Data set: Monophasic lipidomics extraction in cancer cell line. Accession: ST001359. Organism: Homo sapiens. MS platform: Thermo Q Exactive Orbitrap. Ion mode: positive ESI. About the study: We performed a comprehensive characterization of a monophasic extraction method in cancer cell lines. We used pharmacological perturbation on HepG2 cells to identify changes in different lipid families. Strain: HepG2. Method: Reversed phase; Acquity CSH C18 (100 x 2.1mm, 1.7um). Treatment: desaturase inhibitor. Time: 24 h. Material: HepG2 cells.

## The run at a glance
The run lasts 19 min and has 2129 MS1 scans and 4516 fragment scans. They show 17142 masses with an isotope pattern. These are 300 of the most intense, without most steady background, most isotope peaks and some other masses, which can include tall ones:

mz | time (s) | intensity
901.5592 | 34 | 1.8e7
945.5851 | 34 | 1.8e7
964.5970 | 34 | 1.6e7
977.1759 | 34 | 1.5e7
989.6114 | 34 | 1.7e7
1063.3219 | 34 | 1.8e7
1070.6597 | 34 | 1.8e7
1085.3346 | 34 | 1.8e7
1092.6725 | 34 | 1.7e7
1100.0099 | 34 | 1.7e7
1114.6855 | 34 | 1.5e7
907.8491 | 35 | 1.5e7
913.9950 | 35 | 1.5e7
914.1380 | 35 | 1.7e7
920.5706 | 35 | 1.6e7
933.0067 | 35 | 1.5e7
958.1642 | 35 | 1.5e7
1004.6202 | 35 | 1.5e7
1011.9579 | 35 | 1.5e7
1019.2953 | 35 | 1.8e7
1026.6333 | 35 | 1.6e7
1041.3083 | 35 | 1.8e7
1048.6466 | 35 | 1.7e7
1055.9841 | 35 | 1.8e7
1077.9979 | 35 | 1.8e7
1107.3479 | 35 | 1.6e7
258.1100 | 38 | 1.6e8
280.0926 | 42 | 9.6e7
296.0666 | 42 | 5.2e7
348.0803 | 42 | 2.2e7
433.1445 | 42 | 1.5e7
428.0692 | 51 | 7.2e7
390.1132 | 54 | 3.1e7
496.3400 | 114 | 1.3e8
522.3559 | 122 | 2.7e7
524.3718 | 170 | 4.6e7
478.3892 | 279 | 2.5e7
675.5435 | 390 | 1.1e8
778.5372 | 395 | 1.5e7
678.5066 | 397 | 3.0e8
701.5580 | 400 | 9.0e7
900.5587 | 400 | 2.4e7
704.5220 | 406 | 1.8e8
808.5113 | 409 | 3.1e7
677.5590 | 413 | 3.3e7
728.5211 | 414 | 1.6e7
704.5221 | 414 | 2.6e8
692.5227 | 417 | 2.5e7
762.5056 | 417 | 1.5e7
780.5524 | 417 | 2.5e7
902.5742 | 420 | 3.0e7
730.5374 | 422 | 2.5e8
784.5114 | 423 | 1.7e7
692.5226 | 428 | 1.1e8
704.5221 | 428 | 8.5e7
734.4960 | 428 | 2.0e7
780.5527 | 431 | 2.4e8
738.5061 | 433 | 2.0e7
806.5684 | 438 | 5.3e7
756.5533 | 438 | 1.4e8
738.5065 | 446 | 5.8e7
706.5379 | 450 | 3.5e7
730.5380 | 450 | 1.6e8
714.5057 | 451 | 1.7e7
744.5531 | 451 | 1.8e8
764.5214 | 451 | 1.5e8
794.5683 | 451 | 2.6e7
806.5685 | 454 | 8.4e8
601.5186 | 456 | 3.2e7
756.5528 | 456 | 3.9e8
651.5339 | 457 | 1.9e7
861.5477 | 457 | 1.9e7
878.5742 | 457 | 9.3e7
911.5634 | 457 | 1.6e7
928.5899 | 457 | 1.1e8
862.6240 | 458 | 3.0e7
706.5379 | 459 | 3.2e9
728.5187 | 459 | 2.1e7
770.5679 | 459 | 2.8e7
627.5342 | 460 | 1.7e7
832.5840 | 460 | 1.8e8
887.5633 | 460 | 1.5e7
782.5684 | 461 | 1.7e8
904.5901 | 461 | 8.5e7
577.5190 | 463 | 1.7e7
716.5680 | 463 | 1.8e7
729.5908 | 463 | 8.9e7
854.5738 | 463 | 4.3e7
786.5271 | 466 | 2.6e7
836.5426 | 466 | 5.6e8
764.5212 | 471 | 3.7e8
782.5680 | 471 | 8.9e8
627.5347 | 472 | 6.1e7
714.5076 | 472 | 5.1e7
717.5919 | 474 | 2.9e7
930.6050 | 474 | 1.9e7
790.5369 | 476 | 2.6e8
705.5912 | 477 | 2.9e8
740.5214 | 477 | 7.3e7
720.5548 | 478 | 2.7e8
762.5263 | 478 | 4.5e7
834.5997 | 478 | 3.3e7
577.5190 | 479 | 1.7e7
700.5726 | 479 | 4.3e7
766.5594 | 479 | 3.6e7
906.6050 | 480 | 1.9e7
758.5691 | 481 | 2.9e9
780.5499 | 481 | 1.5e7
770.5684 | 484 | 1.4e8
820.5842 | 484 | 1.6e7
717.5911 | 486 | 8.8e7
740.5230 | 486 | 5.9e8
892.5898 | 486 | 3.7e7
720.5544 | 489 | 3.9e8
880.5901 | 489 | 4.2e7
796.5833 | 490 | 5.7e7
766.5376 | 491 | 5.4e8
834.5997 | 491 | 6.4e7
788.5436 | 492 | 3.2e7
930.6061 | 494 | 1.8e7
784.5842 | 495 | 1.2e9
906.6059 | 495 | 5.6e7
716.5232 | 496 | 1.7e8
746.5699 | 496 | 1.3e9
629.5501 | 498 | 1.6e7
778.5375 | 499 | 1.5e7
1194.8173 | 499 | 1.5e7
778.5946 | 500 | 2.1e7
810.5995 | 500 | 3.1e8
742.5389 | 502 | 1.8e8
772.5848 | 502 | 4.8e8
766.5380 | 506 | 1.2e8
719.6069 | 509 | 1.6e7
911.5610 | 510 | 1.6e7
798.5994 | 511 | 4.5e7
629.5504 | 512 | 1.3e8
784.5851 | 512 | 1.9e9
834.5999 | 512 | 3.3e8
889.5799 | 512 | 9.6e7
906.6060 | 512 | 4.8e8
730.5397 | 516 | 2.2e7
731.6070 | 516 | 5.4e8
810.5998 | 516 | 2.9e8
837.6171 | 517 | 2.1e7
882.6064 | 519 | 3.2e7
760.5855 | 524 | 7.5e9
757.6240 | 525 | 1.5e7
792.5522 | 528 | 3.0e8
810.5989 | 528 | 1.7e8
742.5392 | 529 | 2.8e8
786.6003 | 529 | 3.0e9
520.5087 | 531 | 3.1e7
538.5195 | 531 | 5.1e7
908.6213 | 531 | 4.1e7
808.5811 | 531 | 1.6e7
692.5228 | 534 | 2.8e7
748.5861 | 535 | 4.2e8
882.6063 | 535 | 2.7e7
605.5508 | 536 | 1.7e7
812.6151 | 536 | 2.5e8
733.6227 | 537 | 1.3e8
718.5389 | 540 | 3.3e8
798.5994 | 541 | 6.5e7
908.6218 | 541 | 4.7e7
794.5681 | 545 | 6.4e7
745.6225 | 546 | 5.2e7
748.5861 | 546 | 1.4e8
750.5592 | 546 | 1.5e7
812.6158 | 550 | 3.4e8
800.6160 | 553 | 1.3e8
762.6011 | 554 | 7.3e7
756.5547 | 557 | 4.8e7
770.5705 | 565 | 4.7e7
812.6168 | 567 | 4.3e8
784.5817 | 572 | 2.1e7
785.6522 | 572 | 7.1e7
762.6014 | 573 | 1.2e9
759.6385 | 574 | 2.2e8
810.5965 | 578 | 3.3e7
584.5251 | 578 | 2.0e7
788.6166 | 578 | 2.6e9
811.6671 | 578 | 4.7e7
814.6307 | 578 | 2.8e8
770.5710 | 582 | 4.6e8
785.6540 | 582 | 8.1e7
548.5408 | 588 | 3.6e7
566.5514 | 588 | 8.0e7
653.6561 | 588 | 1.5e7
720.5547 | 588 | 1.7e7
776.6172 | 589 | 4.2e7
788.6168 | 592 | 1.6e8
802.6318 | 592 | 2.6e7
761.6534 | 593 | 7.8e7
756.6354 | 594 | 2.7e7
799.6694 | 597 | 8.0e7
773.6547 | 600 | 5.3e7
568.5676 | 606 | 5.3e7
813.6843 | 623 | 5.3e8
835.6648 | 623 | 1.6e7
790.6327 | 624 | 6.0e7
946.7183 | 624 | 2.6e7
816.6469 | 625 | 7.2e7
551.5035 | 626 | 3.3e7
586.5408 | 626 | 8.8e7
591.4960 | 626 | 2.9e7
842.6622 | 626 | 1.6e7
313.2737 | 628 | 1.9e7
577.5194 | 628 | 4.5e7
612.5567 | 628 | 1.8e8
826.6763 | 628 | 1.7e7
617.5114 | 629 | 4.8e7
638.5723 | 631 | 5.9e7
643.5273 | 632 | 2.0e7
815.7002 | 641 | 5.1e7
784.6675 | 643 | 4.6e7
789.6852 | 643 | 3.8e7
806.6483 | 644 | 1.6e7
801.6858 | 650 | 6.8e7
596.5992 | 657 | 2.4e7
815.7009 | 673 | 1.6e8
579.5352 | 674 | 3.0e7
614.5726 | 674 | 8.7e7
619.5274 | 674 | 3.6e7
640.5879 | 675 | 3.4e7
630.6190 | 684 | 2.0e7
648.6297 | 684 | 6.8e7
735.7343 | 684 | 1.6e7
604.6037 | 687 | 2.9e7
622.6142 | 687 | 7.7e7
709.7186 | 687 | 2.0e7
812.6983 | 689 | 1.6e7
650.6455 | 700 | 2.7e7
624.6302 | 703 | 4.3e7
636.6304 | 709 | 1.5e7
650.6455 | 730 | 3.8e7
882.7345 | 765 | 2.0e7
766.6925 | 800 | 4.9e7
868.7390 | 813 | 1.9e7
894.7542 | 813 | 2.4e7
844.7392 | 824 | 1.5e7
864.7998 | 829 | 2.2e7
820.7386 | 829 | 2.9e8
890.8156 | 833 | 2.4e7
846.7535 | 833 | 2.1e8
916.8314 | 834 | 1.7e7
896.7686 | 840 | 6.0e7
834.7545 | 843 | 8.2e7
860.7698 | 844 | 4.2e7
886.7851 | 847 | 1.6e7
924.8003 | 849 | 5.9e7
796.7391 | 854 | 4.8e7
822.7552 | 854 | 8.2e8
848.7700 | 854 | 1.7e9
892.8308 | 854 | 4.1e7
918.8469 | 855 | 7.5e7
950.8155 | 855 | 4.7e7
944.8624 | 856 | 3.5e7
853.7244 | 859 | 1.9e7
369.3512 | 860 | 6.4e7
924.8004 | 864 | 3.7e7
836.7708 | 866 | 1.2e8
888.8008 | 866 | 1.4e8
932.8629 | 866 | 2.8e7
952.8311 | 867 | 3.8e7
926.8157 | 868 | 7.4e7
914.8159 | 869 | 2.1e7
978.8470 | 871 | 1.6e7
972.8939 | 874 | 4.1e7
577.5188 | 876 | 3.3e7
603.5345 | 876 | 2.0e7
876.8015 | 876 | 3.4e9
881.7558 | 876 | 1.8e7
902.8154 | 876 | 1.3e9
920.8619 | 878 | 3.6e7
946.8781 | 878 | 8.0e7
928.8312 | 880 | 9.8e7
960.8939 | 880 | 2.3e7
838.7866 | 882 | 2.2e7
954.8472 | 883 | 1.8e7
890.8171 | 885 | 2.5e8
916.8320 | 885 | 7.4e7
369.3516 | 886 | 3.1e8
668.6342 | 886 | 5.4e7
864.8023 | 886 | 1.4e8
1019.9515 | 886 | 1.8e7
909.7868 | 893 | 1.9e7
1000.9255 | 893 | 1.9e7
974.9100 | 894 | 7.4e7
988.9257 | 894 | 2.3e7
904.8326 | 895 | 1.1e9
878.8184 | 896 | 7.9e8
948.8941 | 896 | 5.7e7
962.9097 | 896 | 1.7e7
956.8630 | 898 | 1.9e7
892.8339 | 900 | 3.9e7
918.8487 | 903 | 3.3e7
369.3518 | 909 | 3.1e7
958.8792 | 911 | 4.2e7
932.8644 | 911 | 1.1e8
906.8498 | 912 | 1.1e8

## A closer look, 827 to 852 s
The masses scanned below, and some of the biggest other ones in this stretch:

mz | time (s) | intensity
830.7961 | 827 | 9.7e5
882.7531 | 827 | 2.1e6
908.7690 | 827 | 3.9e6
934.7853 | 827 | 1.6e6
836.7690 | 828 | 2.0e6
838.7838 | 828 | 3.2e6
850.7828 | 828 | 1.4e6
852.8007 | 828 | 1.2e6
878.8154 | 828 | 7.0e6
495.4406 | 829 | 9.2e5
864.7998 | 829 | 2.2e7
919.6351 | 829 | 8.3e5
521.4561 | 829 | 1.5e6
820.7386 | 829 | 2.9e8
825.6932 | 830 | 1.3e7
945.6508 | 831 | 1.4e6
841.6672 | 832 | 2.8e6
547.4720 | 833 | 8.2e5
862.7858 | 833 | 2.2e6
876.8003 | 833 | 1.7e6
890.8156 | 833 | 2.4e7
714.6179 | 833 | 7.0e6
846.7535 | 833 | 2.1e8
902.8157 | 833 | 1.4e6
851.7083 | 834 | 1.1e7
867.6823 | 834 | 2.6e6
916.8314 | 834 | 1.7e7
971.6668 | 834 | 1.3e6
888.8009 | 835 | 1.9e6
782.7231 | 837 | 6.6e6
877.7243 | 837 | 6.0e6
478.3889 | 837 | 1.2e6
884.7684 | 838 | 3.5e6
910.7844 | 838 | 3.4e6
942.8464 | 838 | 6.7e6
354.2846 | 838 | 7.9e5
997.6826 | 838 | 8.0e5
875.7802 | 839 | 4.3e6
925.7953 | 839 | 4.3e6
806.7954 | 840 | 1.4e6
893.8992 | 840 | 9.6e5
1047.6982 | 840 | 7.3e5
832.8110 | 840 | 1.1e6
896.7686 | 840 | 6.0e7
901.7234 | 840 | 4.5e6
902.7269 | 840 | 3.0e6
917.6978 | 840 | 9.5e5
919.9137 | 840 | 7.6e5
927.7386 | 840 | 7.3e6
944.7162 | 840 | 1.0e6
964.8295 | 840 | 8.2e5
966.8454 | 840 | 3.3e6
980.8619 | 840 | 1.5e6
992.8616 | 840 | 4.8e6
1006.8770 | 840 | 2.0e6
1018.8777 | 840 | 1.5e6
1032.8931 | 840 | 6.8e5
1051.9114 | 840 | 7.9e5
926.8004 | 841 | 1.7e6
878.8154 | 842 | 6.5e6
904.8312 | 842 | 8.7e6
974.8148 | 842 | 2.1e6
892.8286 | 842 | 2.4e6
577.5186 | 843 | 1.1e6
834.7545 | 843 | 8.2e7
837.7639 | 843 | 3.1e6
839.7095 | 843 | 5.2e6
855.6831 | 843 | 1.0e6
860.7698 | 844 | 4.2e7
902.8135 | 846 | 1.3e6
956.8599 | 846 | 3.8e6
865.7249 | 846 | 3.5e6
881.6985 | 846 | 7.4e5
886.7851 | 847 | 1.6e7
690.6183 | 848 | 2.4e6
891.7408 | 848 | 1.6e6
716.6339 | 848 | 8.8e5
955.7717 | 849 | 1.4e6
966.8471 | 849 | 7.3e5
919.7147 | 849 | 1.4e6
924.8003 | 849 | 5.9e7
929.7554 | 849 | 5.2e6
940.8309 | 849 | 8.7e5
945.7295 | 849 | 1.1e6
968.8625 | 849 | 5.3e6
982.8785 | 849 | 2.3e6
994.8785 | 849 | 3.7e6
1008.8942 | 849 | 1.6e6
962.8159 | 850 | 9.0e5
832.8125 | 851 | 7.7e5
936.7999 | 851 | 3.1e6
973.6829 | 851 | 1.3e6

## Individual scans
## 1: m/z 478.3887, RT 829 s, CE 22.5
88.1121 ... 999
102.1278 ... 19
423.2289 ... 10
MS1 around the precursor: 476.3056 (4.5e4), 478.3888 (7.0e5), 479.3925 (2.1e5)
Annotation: Ion formula probably C29H52NO4+.

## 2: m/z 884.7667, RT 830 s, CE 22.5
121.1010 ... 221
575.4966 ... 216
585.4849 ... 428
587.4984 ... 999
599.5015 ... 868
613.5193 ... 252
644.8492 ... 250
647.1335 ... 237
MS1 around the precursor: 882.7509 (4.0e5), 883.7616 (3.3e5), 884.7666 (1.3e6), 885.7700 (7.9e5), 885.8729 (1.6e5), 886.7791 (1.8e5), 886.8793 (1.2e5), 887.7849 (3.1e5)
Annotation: Fragment formulas: 599.5015 C39H67O4+, 585.4849 C38H65O4+. The ion is C56H102NO6+.

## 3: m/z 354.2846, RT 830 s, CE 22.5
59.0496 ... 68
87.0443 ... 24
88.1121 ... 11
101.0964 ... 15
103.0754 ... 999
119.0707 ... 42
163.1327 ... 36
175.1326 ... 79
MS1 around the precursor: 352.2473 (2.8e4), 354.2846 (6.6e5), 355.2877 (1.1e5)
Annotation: Fragments: 175.1326 C9H19O3+, 103.0754 C5H11O2+, 59.0496 C3H7O+. Ion C17H40NO6+, likely [M+NH4]+ of C17H36O6; structure open.
Candidates for C17H36O6 [M+NH4]+, with the chance of each: CCCCOCCOCCOCOCCOCCOCCCC, p=0.24; something else, p=0.76

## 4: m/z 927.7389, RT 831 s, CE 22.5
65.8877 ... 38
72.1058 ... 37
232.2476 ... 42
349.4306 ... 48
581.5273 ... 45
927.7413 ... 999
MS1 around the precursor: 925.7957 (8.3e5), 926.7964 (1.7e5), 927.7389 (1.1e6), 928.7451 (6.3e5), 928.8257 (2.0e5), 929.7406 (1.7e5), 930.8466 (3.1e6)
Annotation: The ion is C59H100NaO6+. This scan alone may not settle the call.

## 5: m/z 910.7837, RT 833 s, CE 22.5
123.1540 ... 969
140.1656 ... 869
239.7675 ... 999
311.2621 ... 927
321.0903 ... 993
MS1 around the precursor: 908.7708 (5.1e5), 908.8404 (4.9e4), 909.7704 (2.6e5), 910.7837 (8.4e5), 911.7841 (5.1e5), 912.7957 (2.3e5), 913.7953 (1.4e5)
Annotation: Ion formula probably C58H104NO6+. Much of the strong signal is not assigned to this ion.

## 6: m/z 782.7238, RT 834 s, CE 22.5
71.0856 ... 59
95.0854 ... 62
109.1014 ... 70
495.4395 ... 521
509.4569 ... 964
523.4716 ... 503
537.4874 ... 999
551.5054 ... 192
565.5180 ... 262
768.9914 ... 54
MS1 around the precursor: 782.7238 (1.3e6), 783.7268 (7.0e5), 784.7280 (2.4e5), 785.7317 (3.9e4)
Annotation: Assigned ions: 537.4874 C34H65O4+, 509.4569 C32H61O4+. Lipid: TG 45:0 (C48H92O6, [M+NH4]+). Only the total of carbons and double bonds is known.

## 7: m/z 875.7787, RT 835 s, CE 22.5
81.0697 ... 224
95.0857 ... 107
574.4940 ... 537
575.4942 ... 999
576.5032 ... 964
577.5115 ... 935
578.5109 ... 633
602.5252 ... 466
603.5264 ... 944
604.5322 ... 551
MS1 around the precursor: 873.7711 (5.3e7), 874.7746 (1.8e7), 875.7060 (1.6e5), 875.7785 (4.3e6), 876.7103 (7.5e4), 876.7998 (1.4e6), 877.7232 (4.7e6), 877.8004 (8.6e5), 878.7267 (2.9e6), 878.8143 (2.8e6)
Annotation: The ion is C54H103N2O6+. Another ion of the same compound would help confirm this.

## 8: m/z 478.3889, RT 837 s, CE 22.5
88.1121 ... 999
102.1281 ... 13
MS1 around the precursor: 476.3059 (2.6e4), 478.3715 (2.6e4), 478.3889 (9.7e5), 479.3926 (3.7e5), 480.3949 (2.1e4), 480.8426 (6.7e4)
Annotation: The ion is C29H52NO4+.

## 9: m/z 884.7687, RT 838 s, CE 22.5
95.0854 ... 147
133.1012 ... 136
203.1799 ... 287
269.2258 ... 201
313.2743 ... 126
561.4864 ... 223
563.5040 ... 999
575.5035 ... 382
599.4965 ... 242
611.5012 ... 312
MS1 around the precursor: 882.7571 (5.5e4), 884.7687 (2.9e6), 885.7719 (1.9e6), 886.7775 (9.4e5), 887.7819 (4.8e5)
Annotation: Peaks explained: 611.5012 C40H67O4+, 575.5035 C37H67O4+, 563.5040 C36H67O4+, 561.4864 C36H65O4+, 269.2258 C20H29+, 203.1799 C15H23+. Ion C56H102NO6+, likely [M+NH4]+ of C56H98O6; structure open.

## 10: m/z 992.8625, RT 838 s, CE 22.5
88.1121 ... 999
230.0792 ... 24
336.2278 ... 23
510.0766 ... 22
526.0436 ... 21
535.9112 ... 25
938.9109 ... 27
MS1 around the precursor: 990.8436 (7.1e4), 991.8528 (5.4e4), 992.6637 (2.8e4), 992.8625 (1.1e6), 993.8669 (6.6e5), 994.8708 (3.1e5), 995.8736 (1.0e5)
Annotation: Ion formula probably C64H114NO6+. This scan alone may not settle the call.

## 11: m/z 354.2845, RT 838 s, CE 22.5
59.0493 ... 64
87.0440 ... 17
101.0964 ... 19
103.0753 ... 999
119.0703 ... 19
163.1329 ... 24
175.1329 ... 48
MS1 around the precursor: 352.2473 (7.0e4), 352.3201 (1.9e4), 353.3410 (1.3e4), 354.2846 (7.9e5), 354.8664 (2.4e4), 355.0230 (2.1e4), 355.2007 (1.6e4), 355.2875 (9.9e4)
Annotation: Fragments: 103.0753 C5H11O2+, 59.0493 C3H7O+. Ion C17H40NO6+, likely [M+NH4]+ of C17H36O6; structure open.
Candidates for C17H36O6 [M+NH4]+, with the chance of each: CCCCOCCOCCOCOCCOCCOCCCC, p=0.24; something else, p=0.76

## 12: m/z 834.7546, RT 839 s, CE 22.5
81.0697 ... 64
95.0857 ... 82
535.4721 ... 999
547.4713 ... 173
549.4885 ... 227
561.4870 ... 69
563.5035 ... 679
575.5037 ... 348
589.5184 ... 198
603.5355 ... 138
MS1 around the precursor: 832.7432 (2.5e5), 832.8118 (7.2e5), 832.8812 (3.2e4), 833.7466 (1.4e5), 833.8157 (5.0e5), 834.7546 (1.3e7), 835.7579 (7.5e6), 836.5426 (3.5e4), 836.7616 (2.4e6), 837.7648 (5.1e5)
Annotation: Peaks explained: 563.5035 C36H67O4+, 535.4721 C34H63O4+. triacylglycerol; TG 49:2; C52H96O6; [M+NH4]+. Sum composition; the individual chains are not resolved.

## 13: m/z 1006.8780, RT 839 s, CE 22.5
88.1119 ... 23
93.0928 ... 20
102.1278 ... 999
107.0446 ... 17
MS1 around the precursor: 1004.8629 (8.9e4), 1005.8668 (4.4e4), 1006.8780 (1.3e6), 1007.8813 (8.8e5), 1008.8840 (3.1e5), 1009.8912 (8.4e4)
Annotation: Ion formula probably C65H116NO6+.

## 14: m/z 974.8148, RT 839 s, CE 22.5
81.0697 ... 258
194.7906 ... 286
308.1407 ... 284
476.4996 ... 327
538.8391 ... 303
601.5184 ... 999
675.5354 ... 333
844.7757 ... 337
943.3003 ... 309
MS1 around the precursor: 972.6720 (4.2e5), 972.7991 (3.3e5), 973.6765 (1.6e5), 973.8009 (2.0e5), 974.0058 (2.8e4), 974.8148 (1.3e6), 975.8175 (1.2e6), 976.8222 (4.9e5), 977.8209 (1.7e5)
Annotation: Assigned product ions: 844.7757 C54H102NO5+, 675.5354 C45H71O4+, 601.5184 C39H69O4+, 81.0697 C6H9+. Ion formula probably C63H108NO6+.

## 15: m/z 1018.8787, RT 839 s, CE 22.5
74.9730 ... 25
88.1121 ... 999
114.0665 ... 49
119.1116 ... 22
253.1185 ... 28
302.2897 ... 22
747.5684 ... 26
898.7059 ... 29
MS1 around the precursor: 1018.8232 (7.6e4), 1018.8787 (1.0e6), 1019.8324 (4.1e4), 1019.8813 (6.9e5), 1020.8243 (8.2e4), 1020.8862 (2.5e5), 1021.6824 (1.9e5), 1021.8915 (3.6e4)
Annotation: Ion formula probably C66H116NO6+.

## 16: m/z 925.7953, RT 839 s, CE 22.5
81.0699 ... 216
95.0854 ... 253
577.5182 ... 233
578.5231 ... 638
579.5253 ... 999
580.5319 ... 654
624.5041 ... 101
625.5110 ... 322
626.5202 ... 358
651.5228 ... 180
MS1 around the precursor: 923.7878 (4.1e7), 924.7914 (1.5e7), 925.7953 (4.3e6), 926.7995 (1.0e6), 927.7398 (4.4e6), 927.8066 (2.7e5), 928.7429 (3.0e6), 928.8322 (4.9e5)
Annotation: The ion is C58H105N2O6+. Another ion of the same compound would help confirm this.

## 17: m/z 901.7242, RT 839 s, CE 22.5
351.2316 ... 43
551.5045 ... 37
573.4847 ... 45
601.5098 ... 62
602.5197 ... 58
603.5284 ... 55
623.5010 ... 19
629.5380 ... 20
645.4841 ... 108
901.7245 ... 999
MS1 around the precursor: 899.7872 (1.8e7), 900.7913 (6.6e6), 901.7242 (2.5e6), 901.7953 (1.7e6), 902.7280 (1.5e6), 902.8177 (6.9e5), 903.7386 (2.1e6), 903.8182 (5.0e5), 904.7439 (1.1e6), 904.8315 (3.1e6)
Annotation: Ion formula probably C57H98NaO6+. This scan alone may not settle the call.

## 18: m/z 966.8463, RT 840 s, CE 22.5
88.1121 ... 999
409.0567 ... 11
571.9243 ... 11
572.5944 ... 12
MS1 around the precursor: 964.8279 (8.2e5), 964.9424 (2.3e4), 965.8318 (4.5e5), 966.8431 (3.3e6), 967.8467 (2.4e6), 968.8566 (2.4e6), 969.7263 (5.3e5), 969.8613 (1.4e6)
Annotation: Ion formula probably C62H112NO6+. This scan alone may not settle the call.

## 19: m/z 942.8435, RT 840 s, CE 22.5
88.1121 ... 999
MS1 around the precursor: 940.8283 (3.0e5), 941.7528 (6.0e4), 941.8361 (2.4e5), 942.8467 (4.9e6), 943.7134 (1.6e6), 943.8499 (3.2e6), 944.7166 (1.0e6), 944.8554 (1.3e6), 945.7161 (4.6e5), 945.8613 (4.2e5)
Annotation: Ion formula probably C60H112NO6+. This scan alone may not settle the call.

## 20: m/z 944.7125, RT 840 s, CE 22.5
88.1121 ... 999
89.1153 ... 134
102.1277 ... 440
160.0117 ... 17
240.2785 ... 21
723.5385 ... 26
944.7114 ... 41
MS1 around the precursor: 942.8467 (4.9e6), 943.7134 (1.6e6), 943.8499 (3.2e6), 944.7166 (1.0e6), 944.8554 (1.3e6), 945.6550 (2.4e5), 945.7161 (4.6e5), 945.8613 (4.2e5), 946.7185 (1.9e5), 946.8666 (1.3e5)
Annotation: By mass alone: 102.1277 C6H16N+, 88.1121 C5H14N+. The spectrum may be mixed.

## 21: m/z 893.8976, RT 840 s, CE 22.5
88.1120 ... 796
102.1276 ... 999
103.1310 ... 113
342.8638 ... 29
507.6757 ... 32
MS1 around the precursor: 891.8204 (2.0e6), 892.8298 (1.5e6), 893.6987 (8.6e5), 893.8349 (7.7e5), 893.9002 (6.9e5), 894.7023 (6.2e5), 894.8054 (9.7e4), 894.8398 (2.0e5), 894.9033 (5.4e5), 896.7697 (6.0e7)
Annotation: By mass alone: 102.1276 C6H16N+, 88.1120 C5H14N+. The spectrum may be mixed.

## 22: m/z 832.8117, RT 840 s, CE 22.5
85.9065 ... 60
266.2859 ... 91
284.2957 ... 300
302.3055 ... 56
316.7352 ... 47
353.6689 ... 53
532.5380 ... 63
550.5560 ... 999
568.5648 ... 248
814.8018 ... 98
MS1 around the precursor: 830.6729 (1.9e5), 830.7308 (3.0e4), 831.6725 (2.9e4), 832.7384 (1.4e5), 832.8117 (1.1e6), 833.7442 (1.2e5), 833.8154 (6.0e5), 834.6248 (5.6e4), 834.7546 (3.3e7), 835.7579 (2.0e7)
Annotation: Fragment formulas: 814.8018 C54H104NO3+, 568.5648 C36H74NO3+, 550.5560 C36H72NO2+, 302.3055 C18H40NO2+, 284.2957 C18H38NO+. Probably Cer 54:2;O3, C54H105NO4, as [M+H]+.

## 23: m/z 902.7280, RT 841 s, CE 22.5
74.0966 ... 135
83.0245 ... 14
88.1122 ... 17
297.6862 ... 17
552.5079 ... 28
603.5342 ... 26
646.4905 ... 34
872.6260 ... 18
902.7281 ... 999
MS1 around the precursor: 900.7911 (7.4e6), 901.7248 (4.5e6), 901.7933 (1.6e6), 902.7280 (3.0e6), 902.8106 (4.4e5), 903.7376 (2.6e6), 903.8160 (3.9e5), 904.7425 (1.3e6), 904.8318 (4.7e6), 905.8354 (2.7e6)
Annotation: Ion formula probably C57H98NaO6+. What was isolated is the M+1 isotope of that ion.

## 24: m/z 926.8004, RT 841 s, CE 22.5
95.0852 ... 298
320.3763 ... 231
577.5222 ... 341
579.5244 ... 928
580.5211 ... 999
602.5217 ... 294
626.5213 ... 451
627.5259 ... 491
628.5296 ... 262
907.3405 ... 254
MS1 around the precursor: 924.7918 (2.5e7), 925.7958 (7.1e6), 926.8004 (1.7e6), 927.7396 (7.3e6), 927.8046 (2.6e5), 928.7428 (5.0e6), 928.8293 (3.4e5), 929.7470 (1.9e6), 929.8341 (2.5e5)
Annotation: Ion formula probably C59H106NO6+. What was isolated is the M+2 isotope of that ion.

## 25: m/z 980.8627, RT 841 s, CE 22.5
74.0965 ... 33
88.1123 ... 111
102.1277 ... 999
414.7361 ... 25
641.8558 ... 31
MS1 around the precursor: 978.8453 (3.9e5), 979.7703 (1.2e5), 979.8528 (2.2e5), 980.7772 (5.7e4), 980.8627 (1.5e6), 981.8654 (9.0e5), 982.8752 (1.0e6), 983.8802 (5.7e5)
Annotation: Ion formula probably C63H114NO6+.

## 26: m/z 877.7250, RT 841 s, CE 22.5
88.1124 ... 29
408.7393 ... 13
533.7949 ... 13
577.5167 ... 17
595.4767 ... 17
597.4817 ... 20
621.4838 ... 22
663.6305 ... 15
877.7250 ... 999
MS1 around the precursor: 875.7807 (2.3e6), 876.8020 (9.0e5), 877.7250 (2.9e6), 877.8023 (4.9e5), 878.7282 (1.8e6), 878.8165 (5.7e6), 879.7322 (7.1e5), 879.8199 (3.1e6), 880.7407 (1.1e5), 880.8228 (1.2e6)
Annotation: Ion formula probably C55H98NaO6+. This scan alone may not settle the call.

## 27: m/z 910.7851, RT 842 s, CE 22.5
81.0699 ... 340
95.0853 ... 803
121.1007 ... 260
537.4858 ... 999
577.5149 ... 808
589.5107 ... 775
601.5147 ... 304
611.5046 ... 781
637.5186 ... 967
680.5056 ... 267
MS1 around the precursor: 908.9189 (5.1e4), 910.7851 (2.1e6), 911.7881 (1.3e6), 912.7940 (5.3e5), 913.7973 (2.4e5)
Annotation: Peaks explained: 637.5186 C42H69O4+, 537.4858 C34H65O4+, 95.0853 C7H11+. Level 3: TG 55:6 | C58H100O6 | [M+NH4]+. Only the total of carbons and double bonds is known.

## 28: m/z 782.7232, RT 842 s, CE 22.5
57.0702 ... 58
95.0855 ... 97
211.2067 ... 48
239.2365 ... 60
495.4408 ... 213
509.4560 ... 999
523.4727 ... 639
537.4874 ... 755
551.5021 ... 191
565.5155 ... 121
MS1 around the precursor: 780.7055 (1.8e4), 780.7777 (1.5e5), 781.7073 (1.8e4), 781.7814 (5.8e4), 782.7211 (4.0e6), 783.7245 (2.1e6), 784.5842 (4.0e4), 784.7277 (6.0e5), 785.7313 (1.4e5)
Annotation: Assigned product ions: 537.4874 C34H65O4+, 523.4727 C33H63O4+, 509.4560 C32H61O4+. [M+NH4]+ of TG 45:0, C48H92O6 (rule-based lipid annotation). Sum composition; the individual chains are not resolved.

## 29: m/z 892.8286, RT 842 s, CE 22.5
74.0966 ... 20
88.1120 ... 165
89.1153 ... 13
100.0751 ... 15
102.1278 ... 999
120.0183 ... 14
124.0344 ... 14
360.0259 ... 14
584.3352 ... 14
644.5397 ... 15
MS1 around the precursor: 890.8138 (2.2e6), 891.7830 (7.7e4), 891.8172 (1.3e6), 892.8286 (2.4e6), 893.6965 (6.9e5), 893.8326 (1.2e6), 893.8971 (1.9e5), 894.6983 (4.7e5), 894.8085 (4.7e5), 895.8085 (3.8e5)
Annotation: Ion formula probably C56H110NO6+.

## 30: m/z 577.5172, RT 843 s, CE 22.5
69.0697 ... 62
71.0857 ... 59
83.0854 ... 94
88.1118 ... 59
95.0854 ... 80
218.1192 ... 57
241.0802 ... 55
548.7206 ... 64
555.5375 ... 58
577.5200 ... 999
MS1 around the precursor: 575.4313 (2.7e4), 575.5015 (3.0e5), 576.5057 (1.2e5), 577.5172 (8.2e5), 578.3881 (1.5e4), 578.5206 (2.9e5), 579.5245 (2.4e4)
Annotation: The ion is C37H69O4+. This scan alone may not settle the call.

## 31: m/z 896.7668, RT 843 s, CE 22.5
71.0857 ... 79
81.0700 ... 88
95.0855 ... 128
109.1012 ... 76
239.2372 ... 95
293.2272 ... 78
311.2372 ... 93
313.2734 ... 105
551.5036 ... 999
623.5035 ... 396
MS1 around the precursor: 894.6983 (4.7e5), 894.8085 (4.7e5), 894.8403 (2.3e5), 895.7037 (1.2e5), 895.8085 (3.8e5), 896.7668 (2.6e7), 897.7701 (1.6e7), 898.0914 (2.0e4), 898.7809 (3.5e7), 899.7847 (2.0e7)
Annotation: Comes out with scan 17, and together they fit one molecule, C57H98O6, as [M+Na]+ there and [M+NH4]+ here. Assigned ions: 623.5035 C41H67O4+, 551.5036 C35H67O4+, 95.0855 C7H11+. Lipid: TG 54:6 (C57H98O6, [M+NH4]+).

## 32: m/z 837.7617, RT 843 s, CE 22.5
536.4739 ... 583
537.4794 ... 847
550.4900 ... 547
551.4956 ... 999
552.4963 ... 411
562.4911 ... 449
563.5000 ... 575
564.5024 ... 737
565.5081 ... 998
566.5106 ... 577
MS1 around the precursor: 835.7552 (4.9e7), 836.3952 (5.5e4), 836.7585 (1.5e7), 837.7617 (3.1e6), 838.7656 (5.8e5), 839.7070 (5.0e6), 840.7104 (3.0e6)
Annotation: The ion is C51H101N2O6+. Another ion of the same compound would help confirm this.

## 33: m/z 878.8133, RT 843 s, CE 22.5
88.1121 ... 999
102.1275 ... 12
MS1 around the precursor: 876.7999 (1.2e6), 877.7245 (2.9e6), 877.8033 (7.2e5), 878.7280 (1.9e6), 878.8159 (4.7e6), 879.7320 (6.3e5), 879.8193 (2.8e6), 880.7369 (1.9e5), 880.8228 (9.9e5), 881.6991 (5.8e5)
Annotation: Ion formula probably C55H108NO6+.

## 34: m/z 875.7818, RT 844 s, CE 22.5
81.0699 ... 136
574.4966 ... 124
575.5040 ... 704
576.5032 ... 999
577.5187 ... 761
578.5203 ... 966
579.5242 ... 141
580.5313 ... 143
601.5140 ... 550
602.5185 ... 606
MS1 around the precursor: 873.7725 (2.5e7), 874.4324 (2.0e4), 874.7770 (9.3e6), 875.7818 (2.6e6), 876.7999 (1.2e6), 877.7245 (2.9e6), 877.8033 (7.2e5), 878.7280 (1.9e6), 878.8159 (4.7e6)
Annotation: The ion is C54H103N2O6+. Another ion of the same compound would help confirm this.

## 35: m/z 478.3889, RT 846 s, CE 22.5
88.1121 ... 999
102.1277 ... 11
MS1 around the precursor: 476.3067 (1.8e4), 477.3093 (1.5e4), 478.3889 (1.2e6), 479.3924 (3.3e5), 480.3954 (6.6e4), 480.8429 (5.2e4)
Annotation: The ion is C29H52NO4+.

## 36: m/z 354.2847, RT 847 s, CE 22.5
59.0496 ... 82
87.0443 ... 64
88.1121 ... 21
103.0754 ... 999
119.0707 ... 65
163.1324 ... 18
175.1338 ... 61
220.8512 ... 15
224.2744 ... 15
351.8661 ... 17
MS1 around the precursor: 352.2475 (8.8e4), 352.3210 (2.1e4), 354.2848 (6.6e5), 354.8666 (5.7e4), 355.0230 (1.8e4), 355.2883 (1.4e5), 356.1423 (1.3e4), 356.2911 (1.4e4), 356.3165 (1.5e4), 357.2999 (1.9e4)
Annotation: Assigned product ions: 175.1338 C9H19O3+, 119.0707 C5H11O3+, 103.0754 C5H11O2+, 87.0443 C4H7O2+, 59.0496 C3H7O+. Ion C17H40NO6+, likely [M+NH4]+ of C17H36O6; structure open. Likely class: Organooxygen compounds.
Candidates for C17H36O6 [M+NH4]+, with the chance of each: CCCCOCCOCCOCOCCOCCOCCCC, p=0.24; something else, p=0.76

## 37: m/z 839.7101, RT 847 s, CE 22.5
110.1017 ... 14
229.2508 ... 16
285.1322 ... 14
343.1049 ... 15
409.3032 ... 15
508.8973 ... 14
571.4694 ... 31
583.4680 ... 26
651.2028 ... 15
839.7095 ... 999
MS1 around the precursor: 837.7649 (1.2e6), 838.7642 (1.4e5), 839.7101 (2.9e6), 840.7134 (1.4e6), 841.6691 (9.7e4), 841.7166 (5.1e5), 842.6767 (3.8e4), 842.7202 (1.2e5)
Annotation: Elutes with scan 12, and the two masses fit one molecule, C52H96O6, as [M+NH4]+ there and [M+Na]+ here. So this ion is probably C52H96NaO6+.

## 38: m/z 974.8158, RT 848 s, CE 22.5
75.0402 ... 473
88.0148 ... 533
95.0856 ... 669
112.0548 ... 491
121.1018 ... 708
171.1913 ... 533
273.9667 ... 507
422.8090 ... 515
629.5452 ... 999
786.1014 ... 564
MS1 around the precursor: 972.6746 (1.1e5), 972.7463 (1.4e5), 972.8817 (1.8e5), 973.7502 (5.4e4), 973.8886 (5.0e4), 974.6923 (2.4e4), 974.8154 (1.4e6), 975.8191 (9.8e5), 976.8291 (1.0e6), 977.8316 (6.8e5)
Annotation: Assigned product ions: 121.1018 C9H13+, 95.0856 C7H11+. Ion formula probably C63H108NO6+. Much of the strong signal is not assigned to this ion.

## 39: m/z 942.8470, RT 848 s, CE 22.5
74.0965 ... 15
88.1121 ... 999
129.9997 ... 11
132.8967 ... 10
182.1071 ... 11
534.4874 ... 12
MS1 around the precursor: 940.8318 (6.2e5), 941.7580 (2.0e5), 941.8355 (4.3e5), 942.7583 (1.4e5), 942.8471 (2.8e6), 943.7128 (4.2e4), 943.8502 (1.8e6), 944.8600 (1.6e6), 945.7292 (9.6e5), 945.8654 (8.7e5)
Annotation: Ion formula probably C60H112NO6+.

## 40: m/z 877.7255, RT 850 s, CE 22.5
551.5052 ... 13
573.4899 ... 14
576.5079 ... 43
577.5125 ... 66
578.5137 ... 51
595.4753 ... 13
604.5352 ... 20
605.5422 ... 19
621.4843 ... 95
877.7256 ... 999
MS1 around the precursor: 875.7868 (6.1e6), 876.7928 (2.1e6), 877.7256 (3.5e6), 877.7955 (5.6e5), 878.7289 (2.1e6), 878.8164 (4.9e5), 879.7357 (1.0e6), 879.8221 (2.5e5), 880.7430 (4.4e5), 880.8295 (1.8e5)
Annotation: Ion formula probably C55H98NaO6+. This scan alone may not settle the call.

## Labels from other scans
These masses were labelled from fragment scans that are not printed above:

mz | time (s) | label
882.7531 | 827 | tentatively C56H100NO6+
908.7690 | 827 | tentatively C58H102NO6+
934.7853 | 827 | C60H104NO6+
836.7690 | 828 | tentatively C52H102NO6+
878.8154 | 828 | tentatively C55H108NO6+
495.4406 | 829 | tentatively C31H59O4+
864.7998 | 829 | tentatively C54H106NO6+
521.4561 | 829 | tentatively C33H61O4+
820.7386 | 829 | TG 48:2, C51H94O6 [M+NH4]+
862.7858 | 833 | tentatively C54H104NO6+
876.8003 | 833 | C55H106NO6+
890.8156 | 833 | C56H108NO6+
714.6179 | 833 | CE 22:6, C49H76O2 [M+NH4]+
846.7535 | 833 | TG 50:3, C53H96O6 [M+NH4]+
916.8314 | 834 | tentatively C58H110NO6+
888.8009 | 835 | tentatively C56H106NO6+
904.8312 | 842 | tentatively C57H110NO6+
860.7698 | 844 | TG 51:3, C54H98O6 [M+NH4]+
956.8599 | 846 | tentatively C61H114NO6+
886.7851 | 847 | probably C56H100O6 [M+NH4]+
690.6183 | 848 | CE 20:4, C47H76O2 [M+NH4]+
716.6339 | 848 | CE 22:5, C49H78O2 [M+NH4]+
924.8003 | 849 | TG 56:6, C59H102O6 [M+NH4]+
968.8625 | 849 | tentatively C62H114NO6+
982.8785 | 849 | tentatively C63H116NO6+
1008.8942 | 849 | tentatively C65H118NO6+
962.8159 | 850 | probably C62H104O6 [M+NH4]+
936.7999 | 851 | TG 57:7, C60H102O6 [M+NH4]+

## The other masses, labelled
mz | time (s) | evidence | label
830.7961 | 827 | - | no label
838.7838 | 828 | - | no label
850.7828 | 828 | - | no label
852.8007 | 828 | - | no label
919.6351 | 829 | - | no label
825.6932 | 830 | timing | probably [M+Na]+ of the molecule that gives 820.7386 (TG 48:2)
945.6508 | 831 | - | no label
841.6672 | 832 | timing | probably [M+K]+ of the molecule that gives 820.7386 (TG 48:2)
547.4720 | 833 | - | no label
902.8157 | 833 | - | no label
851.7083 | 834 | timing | probably [M+Na]+ of the molecule that gives 846.7535 (TG 50:3)
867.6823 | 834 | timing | probably [M+K]+ of the molecule that gives 846.7535 (TG 50:3)
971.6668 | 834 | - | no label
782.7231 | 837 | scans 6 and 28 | TG 45:0, C48H92O6 [M+NH4]+
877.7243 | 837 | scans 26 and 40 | tentatively C55H98NaO6+
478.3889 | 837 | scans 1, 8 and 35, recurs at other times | tentatively C29H52NO4+ (perhaps background, or a peak's tail)
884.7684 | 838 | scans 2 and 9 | probably C56H98O6 [M+NH4]+
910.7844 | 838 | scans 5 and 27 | TG 55:6, C58H100O6 [M+NH4]+
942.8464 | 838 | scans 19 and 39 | tentatively C60H112NO6+
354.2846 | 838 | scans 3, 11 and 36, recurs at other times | probably C17H36O6 [M+NH4]+ (perhaps background, or a peak's tail)
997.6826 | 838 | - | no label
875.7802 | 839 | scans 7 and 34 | probably C54H103N2O6+
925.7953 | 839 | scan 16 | probably C58H105N2O6+
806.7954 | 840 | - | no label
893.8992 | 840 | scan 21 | no label
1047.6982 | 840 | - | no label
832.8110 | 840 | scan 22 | likely Cer 54:2;O3, C54H105NO4 [M+H]+
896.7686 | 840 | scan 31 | TG 54:6, C57H98O6 [M+NH4]+
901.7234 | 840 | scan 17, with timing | probably [M+Na]+ of the molecule that gives 896.7686 (TG 54:6)
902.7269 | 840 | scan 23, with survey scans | probably an isotope peak of 901.7234
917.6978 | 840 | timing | probably [M+K]+ of the molecule that gives 896.7686 (TG 54:6)
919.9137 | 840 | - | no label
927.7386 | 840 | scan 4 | probably C59H100NaO6+
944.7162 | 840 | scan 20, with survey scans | probably an isotope peak of 943.7126
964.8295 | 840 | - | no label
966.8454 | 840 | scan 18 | tentatively C62H112NO6+
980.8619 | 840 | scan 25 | tentatively C63H114NO6+
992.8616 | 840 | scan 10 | tentatively C64H114NO6+
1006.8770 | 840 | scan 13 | tentatively C65H116NO6+
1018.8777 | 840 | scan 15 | tentatively C66H116NO6+
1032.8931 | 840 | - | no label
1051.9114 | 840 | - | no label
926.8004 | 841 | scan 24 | perhaps an isotope peak of C59H106NO6+
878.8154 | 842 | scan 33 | tentatively C55H108NO6+
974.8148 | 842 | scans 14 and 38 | tentatively C63H108NO6+
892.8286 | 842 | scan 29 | tentatively C56H110NO6+
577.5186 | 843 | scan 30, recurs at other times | probably C37H69O4+ (perhaps background, or a peak's tail)
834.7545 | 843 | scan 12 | TG 49:2, C52H96O6 [M+NH4]+
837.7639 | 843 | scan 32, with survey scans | probably an isotope peak of 834.7545, and not the ion that its scan alone suggests
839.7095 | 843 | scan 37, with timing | probably [M+Na]+ of the molecule that gives 834.7545 (TG 49:2)
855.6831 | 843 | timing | probably [M+K]+ of the molecule that gives 834.7545 (TG 49:2)
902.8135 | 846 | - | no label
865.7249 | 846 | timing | probably [M+Na]+ of the molecule that gives 860.7698 (TG 51:3)
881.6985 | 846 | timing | probably [M+K]+ of the molecule that gives 860.7698 (TG 51:3)
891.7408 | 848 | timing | probably [M+Na]+ of the molecule that gives 886.7851 (C56H100O6)
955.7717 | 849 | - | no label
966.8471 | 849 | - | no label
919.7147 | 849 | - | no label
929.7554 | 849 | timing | probably [M+Na]+ of the molecule that gives 924.8003 (TG 56:6)
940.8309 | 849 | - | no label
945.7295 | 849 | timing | probably [M+K]+ of the molecule that gives 924.8003 (TG 56:6)
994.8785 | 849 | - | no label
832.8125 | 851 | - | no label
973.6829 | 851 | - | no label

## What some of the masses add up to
- At 829 s, 3 masses probably come from one molecule, TG 48:2 (C51H94O6): 820.7386 [M+NH4]+, 825.6932 [M+Na]+ and 841.6672 [M+K]+.
- At 833 s, 3 masses probably come from one molecule, TG 50:3 (C53H96O6): 846.7535 [M+NH4]+, 851.7083 [M+Na]+ and 867.6823 [M+K]+.
- At 840 s, 3 masses probably come from one molecule, TG 54:6 (C57H98O6): 896.7686 [M+NH4]+, 901.7234 [M+Na]+ and 917.6978 [M+K]+.
- At 843 s, 3 masses probably come from one molecule, TG 49:2 (C52H96O6): 834.7545 [M+NH4]+, 839.7095 [M+Na]+ and 855.6831 [M+K]+.
- At 844 s, 3 masses probably come from one molecule, TG 51:3 (C54H98O6): 860.7698 [M+NH4]+, 865.7249 [M+Na]+ and 881.6985 [M+K]+.
- At 847 s, 2 masses probably come from one molecule, C56H100O6: 886.7851 [M+NH4]+ and 891.7408 [M+Na]+.
- At 849 s, 3 masses probably come from one molecule, TG 56:6 (C59H102O6): 924.8003 [M+NH4]+, 929.7554 [M+Na]+ and 945.7295 [M+K]+.